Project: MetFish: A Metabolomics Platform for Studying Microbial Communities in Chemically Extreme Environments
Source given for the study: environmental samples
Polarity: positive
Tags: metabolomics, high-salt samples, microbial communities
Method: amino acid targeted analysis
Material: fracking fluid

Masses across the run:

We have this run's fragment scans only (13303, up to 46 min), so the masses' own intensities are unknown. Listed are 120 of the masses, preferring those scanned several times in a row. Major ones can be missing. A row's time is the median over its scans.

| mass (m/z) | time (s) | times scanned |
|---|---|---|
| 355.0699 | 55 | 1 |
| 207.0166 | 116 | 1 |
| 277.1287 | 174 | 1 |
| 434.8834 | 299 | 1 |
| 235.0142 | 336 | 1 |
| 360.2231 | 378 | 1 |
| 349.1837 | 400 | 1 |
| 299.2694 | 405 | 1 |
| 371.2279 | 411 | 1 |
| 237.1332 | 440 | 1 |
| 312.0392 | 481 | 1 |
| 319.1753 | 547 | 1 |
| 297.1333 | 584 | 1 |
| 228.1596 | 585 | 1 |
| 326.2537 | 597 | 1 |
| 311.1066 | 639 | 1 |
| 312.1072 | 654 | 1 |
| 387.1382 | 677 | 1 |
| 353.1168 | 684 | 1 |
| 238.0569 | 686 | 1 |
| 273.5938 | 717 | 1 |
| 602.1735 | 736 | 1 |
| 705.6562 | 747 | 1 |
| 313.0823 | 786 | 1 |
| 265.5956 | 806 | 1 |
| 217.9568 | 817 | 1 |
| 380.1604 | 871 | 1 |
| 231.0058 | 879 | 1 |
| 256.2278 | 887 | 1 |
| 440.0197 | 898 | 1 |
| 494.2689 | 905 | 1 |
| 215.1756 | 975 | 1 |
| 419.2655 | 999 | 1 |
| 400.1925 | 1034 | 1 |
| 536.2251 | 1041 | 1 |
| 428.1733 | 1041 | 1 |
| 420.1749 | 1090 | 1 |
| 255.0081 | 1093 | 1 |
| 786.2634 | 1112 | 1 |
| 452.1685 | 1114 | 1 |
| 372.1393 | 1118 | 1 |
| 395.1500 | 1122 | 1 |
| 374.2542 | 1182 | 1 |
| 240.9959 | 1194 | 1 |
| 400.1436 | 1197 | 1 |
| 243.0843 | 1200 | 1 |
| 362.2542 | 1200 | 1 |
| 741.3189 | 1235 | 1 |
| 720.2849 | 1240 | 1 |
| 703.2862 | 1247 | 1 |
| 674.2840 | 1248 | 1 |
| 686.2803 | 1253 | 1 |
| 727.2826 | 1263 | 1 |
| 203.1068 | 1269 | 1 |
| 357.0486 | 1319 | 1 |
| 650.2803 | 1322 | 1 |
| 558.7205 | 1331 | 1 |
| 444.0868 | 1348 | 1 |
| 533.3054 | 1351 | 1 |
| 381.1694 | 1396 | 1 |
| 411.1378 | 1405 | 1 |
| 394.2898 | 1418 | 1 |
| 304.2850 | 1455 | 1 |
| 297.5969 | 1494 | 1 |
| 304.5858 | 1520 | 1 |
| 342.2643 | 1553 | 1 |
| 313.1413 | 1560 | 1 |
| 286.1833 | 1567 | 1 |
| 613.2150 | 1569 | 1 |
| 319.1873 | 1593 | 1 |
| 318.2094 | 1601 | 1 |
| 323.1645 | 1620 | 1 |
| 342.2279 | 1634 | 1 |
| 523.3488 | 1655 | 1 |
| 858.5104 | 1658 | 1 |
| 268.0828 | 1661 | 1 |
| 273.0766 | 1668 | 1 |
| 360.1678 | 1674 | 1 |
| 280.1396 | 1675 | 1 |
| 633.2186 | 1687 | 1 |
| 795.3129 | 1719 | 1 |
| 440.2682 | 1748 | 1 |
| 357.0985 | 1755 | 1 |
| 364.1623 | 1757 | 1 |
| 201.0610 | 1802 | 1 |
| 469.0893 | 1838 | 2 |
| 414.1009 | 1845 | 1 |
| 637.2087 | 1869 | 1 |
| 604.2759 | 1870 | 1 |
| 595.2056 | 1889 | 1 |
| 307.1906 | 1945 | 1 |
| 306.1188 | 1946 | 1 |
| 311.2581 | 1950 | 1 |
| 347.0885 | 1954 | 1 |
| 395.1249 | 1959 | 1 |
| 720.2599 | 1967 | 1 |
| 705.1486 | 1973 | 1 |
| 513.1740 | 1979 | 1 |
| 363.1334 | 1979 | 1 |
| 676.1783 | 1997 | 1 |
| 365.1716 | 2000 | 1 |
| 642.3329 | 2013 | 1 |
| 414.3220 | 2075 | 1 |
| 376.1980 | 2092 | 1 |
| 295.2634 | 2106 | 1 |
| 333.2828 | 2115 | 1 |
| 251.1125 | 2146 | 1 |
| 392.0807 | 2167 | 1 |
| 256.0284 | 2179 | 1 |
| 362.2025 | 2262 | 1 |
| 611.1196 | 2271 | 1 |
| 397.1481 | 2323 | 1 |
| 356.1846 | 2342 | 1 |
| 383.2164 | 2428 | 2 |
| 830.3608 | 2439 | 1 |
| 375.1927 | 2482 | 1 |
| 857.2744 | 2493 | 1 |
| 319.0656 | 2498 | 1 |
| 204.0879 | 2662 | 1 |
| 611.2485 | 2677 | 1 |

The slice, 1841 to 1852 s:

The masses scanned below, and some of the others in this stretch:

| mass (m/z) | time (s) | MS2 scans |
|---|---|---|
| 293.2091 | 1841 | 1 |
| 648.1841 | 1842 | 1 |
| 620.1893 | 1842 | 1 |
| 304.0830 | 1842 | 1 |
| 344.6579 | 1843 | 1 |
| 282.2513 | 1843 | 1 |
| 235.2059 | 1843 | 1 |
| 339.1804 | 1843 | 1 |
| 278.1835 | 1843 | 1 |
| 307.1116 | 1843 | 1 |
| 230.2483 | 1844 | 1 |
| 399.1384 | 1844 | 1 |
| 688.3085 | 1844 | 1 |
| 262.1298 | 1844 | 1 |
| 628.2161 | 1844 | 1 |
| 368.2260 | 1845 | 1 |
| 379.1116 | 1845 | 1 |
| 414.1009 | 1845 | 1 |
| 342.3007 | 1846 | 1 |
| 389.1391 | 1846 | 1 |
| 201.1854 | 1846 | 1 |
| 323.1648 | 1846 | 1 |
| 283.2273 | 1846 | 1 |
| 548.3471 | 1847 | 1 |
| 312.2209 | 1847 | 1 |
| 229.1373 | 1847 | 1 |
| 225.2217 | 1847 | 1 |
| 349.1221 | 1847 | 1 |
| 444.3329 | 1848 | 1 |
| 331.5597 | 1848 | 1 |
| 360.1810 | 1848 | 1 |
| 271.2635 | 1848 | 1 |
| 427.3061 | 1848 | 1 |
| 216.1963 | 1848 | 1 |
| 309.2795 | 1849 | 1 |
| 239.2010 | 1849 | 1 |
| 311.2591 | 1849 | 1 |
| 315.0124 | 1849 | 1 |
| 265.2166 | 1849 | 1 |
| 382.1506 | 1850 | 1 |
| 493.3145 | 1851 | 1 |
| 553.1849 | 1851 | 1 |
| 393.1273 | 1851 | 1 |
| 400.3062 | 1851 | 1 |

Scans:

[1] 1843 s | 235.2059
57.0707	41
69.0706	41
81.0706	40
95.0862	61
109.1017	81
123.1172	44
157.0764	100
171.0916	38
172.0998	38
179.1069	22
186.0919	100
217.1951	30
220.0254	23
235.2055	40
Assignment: Ion formula C16H27O+; adduct and structure open.
Fragment ions:
57.0707 C4H9+ (C12H18O lost)
69.0706 C5H9+ (C11H18O lost)
81.0706 C6H9+ (C10H18O lost)
95.0862 C7H11+ (C9H16O lost)
109.1017 C8H13+ (C8H14O lost)
123.1172 C9H15+ (C7H12O lost)
235.2055 C16H27O+ (precursor)

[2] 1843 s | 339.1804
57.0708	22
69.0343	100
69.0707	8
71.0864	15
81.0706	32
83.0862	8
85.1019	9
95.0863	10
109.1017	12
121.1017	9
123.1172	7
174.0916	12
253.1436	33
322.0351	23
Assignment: Tentatively Trimethylolpropane trimethacrylate, C=C(C)C(=O)OCC(CC)(COC(=O)C(=C)C)COC(=O)C(=C)C (C18H26O6, [M+H]+).
Chance of each structure for C18H26O6 [M+H]+:
Trimethylolpropane trimethacrylate, C=C(C)C(=O)OCC(CC)(COC(=O)C(=C)C)COC(=O)C(=C)C: 64%
2,2-bis[[(E)-but-2-enoyl]oxymethyl]butyl (E)-but-2-enoate, CC=CC(=O)OCC(CC)(COC(=O)C=CC)COC(=O)C=CC: 14%
1,1-bis(2-methylprop-2-enoyloxy)hexyl 2-methylprop-2-enoate, C=C(C)C(=O)OC(CCCCC)(OC(=O)C(=C)C)OC(=O)C(=C)C: 4%
C=C(C)C(=O)OCC(OC(=O)C(=C)C)(OC(=O)C(=C)C)C(C)(C)C: 4%
C=C(C)C(=O)OCC(CCC)(COC(=O)C(=C)C)OC(=O)C(=C)C: 3%
something else: 11%
Fragment ions:
57.0708 C4H9+
69.0343 C4H5O+
69.0707 C5H9+
71.0864 C5H11+
81.0706 C6H9+
83.0862 C6H11+
85.1019 C6H13+
95.0863 C7H11+
109.1017 C8H13+
121.1017 C9H13+
123.1172 C9H15+

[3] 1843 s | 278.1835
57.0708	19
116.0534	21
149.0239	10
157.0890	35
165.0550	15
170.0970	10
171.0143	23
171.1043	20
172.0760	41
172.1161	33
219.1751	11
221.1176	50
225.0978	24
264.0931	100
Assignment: Ion formula C17H25O3+; adduct and structure open. What was isolated is the M+1 isotope of that ion.

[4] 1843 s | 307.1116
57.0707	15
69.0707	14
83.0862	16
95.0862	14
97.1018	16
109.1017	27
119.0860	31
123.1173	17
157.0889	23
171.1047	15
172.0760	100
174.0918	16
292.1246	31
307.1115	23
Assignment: Tentative composition C15H19N2O3S+.
Fragment ions:
57.0707 C4H9+
69.0707 C5H9+
83.0862 C6H11+
95.0862 C7H11+
97.1018 C7H13+
109.1017 C8H13+ (C7H6N2O3S lost)
119.0860 C9H11+ (C6H8N2O3S lost)
123.1173 C9H15+ (C6H4N2O3S lost)
157.0889 C11H11N+•
172.0760 C11H10NO+ (C4H9NO2S lost)
307.1115 C15H19N2O3S+ (precursor)

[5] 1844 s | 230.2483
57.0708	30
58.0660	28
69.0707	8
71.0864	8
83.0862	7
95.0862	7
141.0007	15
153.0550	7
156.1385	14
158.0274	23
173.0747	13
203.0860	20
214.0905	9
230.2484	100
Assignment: Ion formula C14H32NO+; adduct and structure open.

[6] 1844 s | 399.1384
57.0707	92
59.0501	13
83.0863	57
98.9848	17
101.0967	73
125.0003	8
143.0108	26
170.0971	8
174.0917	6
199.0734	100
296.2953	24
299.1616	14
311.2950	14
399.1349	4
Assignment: By mass alone: 101.0967 C6H13O+, 83.0863 C6H11+, 59.0501 C3H7O+, 57.0707 C4H9+.

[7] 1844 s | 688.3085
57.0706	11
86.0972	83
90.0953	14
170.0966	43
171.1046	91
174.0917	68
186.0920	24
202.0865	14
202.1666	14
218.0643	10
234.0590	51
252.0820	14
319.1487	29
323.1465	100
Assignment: By mass alone: 86.0972 C5H12N+, 57.0706 C4H9+.

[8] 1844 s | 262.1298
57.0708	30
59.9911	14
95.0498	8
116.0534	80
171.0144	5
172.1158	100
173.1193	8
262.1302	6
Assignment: Likely formula C12H23NOS2 ([M+H]+, ion C12H24NOS2+).
Chance of each structure for C12H23NOS2 [M+H]+:
CCCCN(CCCC)C(=S)SCC(C)=O (in silico): 15%
CCCCN(CCCC)C(=S)SCC1CO1 (in silico): 3%
something else: 82%
Fragment ions:
57.0708 C4H9+
59.9911 CH2NS+
95.0498 C6H7O+
116.0534 C5H10NS+ (C7H14OS lost)
172.1158 C9H18NS+ (C3H6OS lost)
262.1302 C12H24NOS2+ (precursor)

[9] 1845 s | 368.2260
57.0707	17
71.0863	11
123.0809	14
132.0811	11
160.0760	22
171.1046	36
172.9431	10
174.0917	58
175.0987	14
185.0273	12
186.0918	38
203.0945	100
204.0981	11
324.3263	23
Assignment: Formula candidates: C20H34NO3S+, score 0.44. By mass alone: 132.0811 C9H10N+, 123.0809 C8H11O+, 71.0863 C5H11+, 57.0707 C4H9+.

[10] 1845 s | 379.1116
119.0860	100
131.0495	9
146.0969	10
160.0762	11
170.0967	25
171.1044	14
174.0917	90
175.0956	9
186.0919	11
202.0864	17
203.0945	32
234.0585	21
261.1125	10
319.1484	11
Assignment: By mass alone: 146.0969 C10H12N+, 119.0860 C9H11+.

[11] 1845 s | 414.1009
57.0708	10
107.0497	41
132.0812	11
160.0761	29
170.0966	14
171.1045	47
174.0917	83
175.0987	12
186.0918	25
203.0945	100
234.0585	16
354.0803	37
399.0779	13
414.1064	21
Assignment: Losses from the precursor: C2H4O2 to 354.0803. By mass alone: 132.0812 C9H10N+, 107.0497 C7H7O+, 57.0708 C4H9+.

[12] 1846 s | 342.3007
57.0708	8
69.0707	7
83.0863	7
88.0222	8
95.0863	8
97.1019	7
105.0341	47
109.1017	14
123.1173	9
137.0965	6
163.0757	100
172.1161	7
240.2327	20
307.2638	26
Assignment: Ion formula C20H40NO3+; adduct and structure open.
Fragment ions:
57.0708 C4H9+
69.0707 C5H9+
83.0863 C6H11+
95.0863 C7H11+
97.1019 C7H13+
105.0341 C7H5O+
109.1017 C8H13+
123.1173 C9H15+
137.0965 C9H13O+
240.2327 C15H30NO+ (C5H10O2 lost)
307.2638 C20H35O2+ (H2O + NH3 lost)

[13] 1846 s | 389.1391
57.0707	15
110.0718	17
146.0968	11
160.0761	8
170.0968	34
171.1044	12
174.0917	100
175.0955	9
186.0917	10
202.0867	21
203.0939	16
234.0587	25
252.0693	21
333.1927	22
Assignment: Formula candidates: C17H21N6O3S+, score 0.10. By mass alone: 146.0968 C10H12N+, 110.0718 C5H8N3+, 57.0707 C4H9+.

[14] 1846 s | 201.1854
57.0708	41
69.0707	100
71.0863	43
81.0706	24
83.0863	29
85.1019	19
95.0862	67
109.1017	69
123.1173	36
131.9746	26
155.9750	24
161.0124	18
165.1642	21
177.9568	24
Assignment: Likely formula C12H24O2 ([M+H]+, ion C12H25O2+).
Fragment ions:
57.0708 C4H9+ (C8H16O2 lost)
69.0707 C5H9+ (C7H16O2 lost)
71.0863 C5H11+ (C7H14O2 lost)
81.0706 C6H9+
83.0863 C6H11+ (C6H14O2 lost)
85.1019 C6H13+ (C6H12O2 lost)
95.0862 C7H11+
109.1017 C8H13+
123.1173 C9H15+
165.1642 C12H21+ (2 H2O lost)

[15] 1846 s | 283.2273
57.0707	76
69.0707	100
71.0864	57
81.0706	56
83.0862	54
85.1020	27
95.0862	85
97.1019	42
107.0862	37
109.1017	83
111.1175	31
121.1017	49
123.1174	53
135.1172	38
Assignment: Ion formula C17H31O3+; adduct and structure open. Another ion of the same compound would help confirm this.
Fragment ions:
57.0707 C4H9+
69.0707 C5H9+
71.0864 C5H11+
81.0706 C6H9+
83.0862 C6H11+
85.1020 C6H13+ (C11H18O3 lost)
95.0862 C7H11+ (C10H20O3 lost)
97.1019 C7H13+ (C10H18O3 lost)
107.0862 C8H11+ (C9H20O3 lost)
109.1017 C8H13+ (C9H18O3 lost)
111.1175 C8H15+ (C9H16O3 lost)
121.1017 C9H13+ (C8H18O3 lost)
123.1174 C9H15+ (C8H16O3 lost)
135.1172 C10H15+ (C7H16O3 lost)

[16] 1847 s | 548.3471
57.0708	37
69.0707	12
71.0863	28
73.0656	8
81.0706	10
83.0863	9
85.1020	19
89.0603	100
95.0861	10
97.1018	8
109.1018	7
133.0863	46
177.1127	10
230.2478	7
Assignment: [M+NH4]+ of C24H50O10S; a weak lead is CCCCCCCCCCCCOCCOCCOCCOCCOCCOCCOS(=O)(=O)O or something close to it.
Fragment ions:
57.0708 C4H9+
69.0707 C5H9+
71.0863 C5H11+
73.0656 C4H9O+
81.0706 C6H9+
83.0863 C6H11+
85.1020 C6H13+
89.0603 C4H9O2+
95.0861 C7H11+
97.1018 C7H13+
109.1018 C8H13+
133.0863 C6H13O3+
177.1127 C8H17O4+

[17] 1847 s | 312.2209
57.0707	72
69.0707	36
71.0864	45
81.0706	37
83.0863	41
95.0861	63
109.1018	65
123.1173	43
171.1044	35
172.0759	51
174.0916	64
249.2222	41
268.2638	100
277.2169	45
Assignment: By mass alone: 123.1173 C9H15+, 109.1018 C8H13+, 95.0861 C7H11+, 83.0863 C6H11+, 81.0706 C6H9+, 71.0864 C5H11+, 69.0707 C5H9+, 57.0707 C4H9+.

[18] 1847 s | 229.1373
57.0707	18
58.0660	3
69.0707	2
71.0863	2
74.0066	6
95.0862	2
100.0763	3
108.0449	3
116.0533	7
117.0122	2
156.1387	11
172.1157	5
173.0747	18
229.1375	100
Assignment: Likely formula C11H20N2OS ([M+H]+, ion C11H21N2OS+).
Fragment ions:
57.0707 C4H9+ (C7H12N2OS lost)
58.0660 C3H8N+ (C8H13NOS lost)
69.0707 C5H9+ (C6H12N2OS lost)
71.0863 C5H11+ (C6H10N2OS lost)
74.0066 C2H4NS+ (C9H17NO lost)
95.0862 C7H11+ (C4H10N2OS lost)
100.0763 C5H10NO+ (C6H11NS lost)
108.0449 C6H6NO+
116.0533 C5H10NS+ (C6H11NO lost)
117.0122 C3H5N2OS+ (C8H16 lost)
156.1387 C9H18NO+ (C2H3NS lost)
172.1157 C9H18NS+ (C2H3NO lost)
173.0747 C7H13N2OS+ (C4H8 lost)
229.1375 C11H21N2OS+ (precursor)

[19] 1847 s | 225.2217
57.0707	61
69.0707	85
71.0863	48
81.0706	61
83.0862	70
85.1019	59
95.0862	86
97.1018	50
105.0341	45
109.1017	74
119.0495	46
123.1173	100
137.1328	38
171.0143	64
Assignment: Ion formula C15H29O+; adduct and structure open.
Fragment ions:
57.0707 C4H9+ (C11H20O lost)
69.0707 C5H9+ (C10H20O lost)
71.0863 C5H11+ (C10H18O lost)
81.0706 C6H9+ (C9H20O lost)
83.0862 C6H11+ (C9H18O lost)
85.1019 C6H13+ (C9H16O lost)
95.0862 C7H11+ (C8H18O lost)
97.1018 C7H13+ (C8H16O lost)
109.1017 C8H13+ (C7H16O lost)
123.1173 C9H15+ (C6H14O lost)
137.1328 C10H17+ (C5H12O lost)

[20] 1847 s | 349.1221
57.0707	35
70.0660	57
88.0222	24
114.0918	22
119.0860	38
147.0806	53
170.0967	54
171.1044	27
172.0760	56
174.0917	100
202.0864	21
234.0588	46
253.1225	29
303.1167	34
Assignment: Tentatively CN(C)c1cccc2c(S(=O)(=O)N3CCCC3C(=O)O)cccc12 (C17H20N2O4S, [M+H]+).
Chance of each structure for C17H20N2O4S [M+H]+:
CN(C)c1cccc2c(S(=O)(=O)N3CCCC3C(=O)O)cccc12: 54%
something else: 46%
Fragment ions:
57.0707 C4H9+
70.0660 C4H8N+
88.0222 C3H6NS+
114.0918 C6H12NO+
119.0860 C9H11+
147.0806 C10H11O+
172.0760 C11H10NO+ (C6H11NO3S lost)
202.0864 C12H12NO2+ (C5H9NO2S lost)
234.0588 C12H12NO2S+ (C5H9NO2 lost)
253.1225 C17H17O2+ (H4N2O2S lost)
303.1167 C16H19N2O2S+ (CH2O2 lost)

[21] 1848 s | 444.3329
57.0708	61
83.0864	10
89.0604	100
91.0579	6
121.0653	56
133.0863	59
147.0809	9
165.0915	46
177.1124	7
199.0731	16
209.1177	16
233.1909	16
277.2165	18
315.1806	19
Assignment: [M+NH4]+ of C24H42O6; a weak lead is CC(C)(C)CC(C)(C)c1ccc(OCCOCCOCCOCCOCCO)cc1 or something close to it. Class: Benzene and substituted derivatives.
Chance of each structure for C24H42O6 [M+NH4]+:
CC(C)(C)CC(C)(C)c1ccc(OCCOCCOCCOCCOCCO)cc1: 43%
something else: 57%
Fragment ions:
57.0708 C4H9+
83.0864 C6H11+
121.0653 C8H9O+
147.0809 C10H11O+
165.0915 C10H13O2+
209.1177 C12H17O3+
233.1909 C16H25O+
315.1806 C16H27O6+ (C8H19N lost)

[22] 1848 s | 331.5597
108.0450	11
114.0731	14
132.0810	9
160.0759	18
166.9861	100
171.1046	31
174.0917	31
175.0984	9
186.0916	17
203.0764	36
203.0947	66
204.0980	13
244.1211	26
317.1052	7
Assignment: By mass alone: 108.0450 C6H6NO+.

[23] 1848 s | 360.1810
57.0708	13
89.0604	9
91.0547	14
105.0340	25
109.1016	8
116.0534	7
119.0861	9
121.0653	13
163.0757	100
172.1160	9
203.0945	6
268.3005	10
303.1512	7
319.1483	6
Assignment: [M+NH4]+ of C20H22O5; probably Di(propylene glycol) dibenzoate, CC(COCC(C)OC(=O)c1ccccc1)OC(=O)c1ccccc1 or a near isomer.
Chance of each structure for C20H22O5 [M+NH4]+:
Di(propylene glycol) dibenzoate, CC(COCC(C)OC(=O)c1ccccc1)OC(=O)c1ccccc1: 50%
2-(2-benzoyloxypropoxy)propyl benzoate, CC(COC(=O)c1ccccc1)OCC(C)OC(=O)c1ccccc1: 11%
COc1ccc(C(OC(c2ccc(OC)cc2)C2CO2)C2CO2)cc1: 5%
something else: 34%
Fragment ions:
57.0708 C4H9+
91.0547 C7H7+
105.0340 C7H5O+
109.1016 C8H13+
119.0861 C9H11+
121.0653 C8H9O+
163.0757 C10H11O2+ (C10H15NO3 lost)

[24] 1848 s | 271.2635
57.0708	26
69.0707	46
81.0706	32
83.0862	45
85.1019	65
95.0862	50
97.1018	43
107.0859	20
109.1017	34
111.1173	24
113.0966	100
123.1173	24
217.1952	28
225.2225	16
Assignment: Likely formula C17H34O2 ([M+H]+, ion C17H35O2+).
Fragment ions:
57.0708 C4H9+
69.0707 C5H9+
81.0706 C6H9+
83.0862 C6H11+ (C11H24O2 lost)
85.1019 C6H13+ (C11H22O2 lost)
95.0862 C7H11+
97.1018 C7H13+ (C10H22O2 lost)
107.0859 C8H11+
109.1017 C8H13+
111.1173 C8H15+ (C9H20O2 lost)
113.0966 C7H13O+ (C10H22O lost)
123.1173 C9H15+
225.2225 C15H29O+ (C2H6O lost)

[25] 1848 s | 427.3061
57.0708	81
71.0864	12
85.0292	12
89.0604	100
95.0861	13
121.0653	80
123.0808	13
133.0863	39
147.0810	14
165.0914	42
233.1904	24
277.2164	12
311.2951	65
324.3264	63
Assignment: Elutes with scan 21, and together they fit one molecule, C24H42O6, as [M+NH4]+ there and [M+H]+ here. Tentatively CC(C)(C)CC(C)(C)c1ccc(OCCOCCOCCOCCOCCO)cc1 (C24H42O6, [M+H]+).
Chance of each structure for C24H42O6 [M+H]+:
CC(C)(C)CC(C)(C)c1ccc(OCCOCCOCCOCCOCCO)cc1: 53%
CCCCCC(C)(C)c1ccc(OCCOCCOCCOCCOCCO)cc1: 3%
something else: 44%
Fragment ions:
57.0708 C4H9+
71.0864 C5H11+
85.0292 C4H5O2+
95.0861 C7H11+
121.0653 C8H9O+
123.0808 C8H11O+
147.0810 C10H11O+
165.0914 C10H13O2+
233.1904 C16H25O+ (C8H18O5 lost)
311.2951 C20H39O2+ (C4H4O4 lost)

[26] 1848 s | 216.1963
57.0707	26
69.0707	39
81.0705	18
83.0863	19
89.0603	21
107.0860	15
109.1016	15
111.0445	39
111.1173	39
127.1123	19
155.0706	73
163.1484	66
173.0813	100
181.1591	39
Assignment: Likely formula C12H22O2 ([M+NH4]+, ion C12H26NO2+).
Chance of each structure for C12H22O2 [M+NH4]+:
gamma-Dodecalactone, CCCCCCCCC1CCC(=O)O1: 6%
5-heptyl-3-methyloxolan-2-one, CCCCCCCC1CC(C)C(=O)O1: 5%
10-Methylundecan-4-olide, CC(C)CCCCCC1CCC(=O)O1: 3%
something else: 86%
Fragment ions:
57.0707 C4H9+ (C8H17NO2 lost)
69.0707 C5H9+ (C7H17NO2 lost)
81.0705 C6H9+
83.0863 C6H11+ (C6H15NO2 lost)
107.0860 C8H11+
109.1016 C8H13+
111.1173 C8H15+ (C4H11NO2 lost)
127.1123 C8H15O+ (C4H11NO lost)
163.1484 C12H19+ (2 H2O + NH3 lost)
181.1591 C12H21O+ (H2O + NH3 lost)

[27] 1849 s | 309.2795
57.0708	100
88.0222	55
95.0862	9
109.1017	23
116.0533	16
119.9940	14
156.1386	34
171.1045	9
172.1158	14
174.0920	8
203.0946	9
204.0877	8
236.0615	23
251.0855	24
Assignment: Likely formula C20H36O2 ([M+H]+, ion C20H37O2+). Much of the strong signal is not assigned to this ion.

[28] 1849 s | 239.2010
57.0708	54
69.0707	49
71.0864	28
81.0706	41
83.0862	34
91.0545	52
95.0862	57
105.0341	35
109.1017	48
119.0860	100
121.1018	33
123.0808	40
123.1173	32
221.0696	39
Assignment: Likely formula C15H26O2 ([M+H]+, ion C15H27O2+).
Fragment ions:
57.0708 C4H9+ (C11H18O2 lost)
69.0707 C5H9+ (C10H18O2 lost)
71.0864 C5H11+ (C10H16O2 lost)
81.0706 C6H9+ (C9H18O2 lost)
83.0862 C6H11+ (C9H16O2 lost)
91.0545 C7H7+
95.0862 C7H11+ (C8H16O2 lost)
109.1017 C8H13+ (C7H14O2 lost)
119.0860 C9H11+
121.1018 C9H13+ (C6H14O2 lost)
123.0808 C8H11O+ (C7H16O lost)
123.1173 C9H15+ (C6H12O2 lost)

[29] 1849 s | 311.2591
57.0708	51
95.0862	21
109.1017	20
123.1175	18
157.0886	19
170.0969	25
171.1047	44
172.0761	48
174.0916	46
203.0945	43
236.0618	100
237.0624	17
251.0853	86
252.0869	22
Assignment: Tentative composition C19H35O3+. Much of the strong signal is not assigned to this ion.

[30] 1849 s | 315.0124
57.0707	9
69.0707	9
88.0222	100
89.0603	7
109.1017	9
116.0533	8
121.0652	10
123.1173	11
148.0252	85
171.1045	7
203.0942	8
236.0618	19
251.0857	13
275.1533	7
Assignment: By mass alone: 109.1017 C8H13+, 89.0603 C4H9O2+, 69.0707 C5H9+, 57.0707 C4H9+.

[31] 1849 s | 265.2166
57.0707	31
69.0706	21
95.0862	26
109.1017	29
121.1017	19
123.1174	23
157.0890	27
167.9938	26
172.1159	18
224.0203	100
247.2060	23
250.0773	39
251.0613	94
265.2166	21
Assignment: Ion formula C17H29O2+; adduct and structure open.

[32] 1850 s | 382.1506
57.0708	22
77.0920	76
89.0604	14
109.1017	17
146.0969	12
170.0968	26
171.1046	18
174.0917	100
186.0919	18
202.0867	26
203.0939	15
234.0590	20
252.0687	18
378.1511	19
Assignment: Losses from the precursor: C6H12O6 to 202.0867. By mass alone: 146.0969 C10H12N+, 109.1017 C8H13+, 89.0604 C4H9O2+, 57.0708 C4H9+.

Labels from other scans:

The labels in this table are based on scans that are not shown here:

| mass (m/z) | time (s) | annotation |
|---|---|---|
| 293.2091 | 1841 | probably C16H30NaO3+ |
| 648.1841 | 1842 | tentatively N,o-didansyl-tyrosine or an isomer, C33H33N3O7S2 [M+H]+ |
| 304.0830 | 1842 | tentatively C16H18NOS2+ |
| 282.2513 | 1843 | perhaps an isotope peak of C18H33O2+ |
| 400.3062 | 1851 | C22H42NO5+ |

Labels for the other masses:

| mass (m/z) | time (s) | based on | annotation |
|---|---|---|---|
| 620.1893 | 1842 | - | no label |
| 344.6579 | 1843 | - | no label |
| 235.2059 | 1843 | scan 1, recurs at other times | C16H27O+ (perhaps background, or a peak's tail) |
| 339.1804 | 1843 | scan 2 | tentatively Trimethylolpropane trimethacrylate, C18H26O6 [M+H]+, usually a lab contaminant |
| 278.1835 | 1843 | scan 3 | perhaps an isotope peak of C17H25O3+ |
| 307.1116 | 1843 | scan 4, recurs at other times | tentatively C15H19N2O3S+ (perhaps background, or a peak's tail) |
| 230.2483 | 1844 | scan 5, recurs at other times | probably C14H32NO+ (perhaps background, or a peak's tail) |
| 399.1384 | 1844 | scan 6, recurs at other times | no label (perhaps background, or a peak's tail) |
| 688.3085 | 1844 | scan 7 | no label |
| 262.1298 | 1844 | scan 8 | probably C12H23NOS2 [M+H]+ |
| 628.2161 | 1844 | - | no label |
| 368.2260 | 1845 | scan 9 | no label |
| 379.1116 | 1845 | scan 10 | no label |
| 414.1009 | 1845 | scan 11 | no label |
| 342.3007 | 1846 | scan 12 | C20H40NO3+ |
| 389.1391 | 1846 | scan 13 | no label |
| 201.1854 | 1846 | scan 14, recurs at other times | probably C12H24O2 [M+H]+ (perhaps background, or a peak's tail) |
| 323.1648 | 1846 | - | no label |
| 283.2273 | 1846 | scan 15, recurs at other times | probably C17H31O3+ (perhaps background, or a peak's tail) |
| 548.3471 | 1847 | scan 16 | tentatively CCCCCCCCCCCCOCCOCCOCCOCCOCCOCCOS(=O)(=O)O or an isomer, C24H50O10S [M+NH4]+, usually a lab contaminant |
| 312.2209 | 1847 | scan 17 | no label |
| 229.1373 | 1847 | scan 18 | probably C11H20N2OS [M+H]+ |
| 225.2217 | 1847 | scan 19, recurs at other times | C15H29O+ (perhaps background, or a peak's tail) |
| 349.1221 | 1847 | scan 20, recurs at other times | tentatively CN(C)c1cccc2c(S(=O)(=O)N3CCCC3C(=O)O)cccc12, C17H20N2O4S [M+H]+ (perhaps background, or a peak's tail) |
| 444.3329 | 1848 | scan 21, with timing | probably [M+NH4]+ of the molecule that gives 427.3061 (tentatively CC(C)(C)CC(C)(C)c1ccc(OCCOCCOCCOCCOCCO)cc1), usually a lab contaminant |
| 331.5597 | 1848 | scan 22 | no label |
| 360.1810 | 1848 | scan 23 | likely Di(propylene glycol) dibenzoate or an isomer, C20H22O5 [M+NH4]+, usually a lab contaminant |
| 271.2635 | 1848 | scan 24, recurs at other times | probably C17H34O2 [M+H]+ (perhaps background, or a peak's tail) |
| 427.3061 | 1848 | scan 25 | tentatively CC(C)(C)CC(C)(C)c1ccc(OCCOCCOCCOCCOCCO)cc1, C24H42O6 [M+H]+, usually a lab contaminant |
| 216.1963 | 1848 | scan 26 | probably C12H22O2 [M+NH4]+ |
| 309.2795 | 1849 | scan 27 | probably C20H36O2 [M+H]+ (the spectrum may be mixed) |
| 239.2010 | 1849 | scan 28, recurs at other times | probably C15H26O2 [M+H]+ (perhaps background, or a peak's tail) |
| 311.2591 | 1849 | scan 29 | tentatively C19H35O3+ (the spectrum may be mixed) |
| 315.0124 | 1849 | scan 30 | no label |
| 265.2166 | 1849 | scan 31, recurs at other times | probably C17H29O2+ (perhaps background, or a peak's tail) |
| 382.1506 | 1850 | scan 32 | no label |
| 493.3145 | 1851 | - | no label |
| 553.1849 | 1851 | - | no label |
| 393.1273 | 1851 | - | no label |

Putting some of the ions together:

- At 1848 s, 2 masses probably come from one molecule, tentatively CC(C)(C)CC(C)(C)c1ccc(OCCOCCOCCOCCOCCO)cc1 (C24H42O6), usually a lab contaminant: 427.3061 [M+H]+ and 444.3329 [M+NH4]+.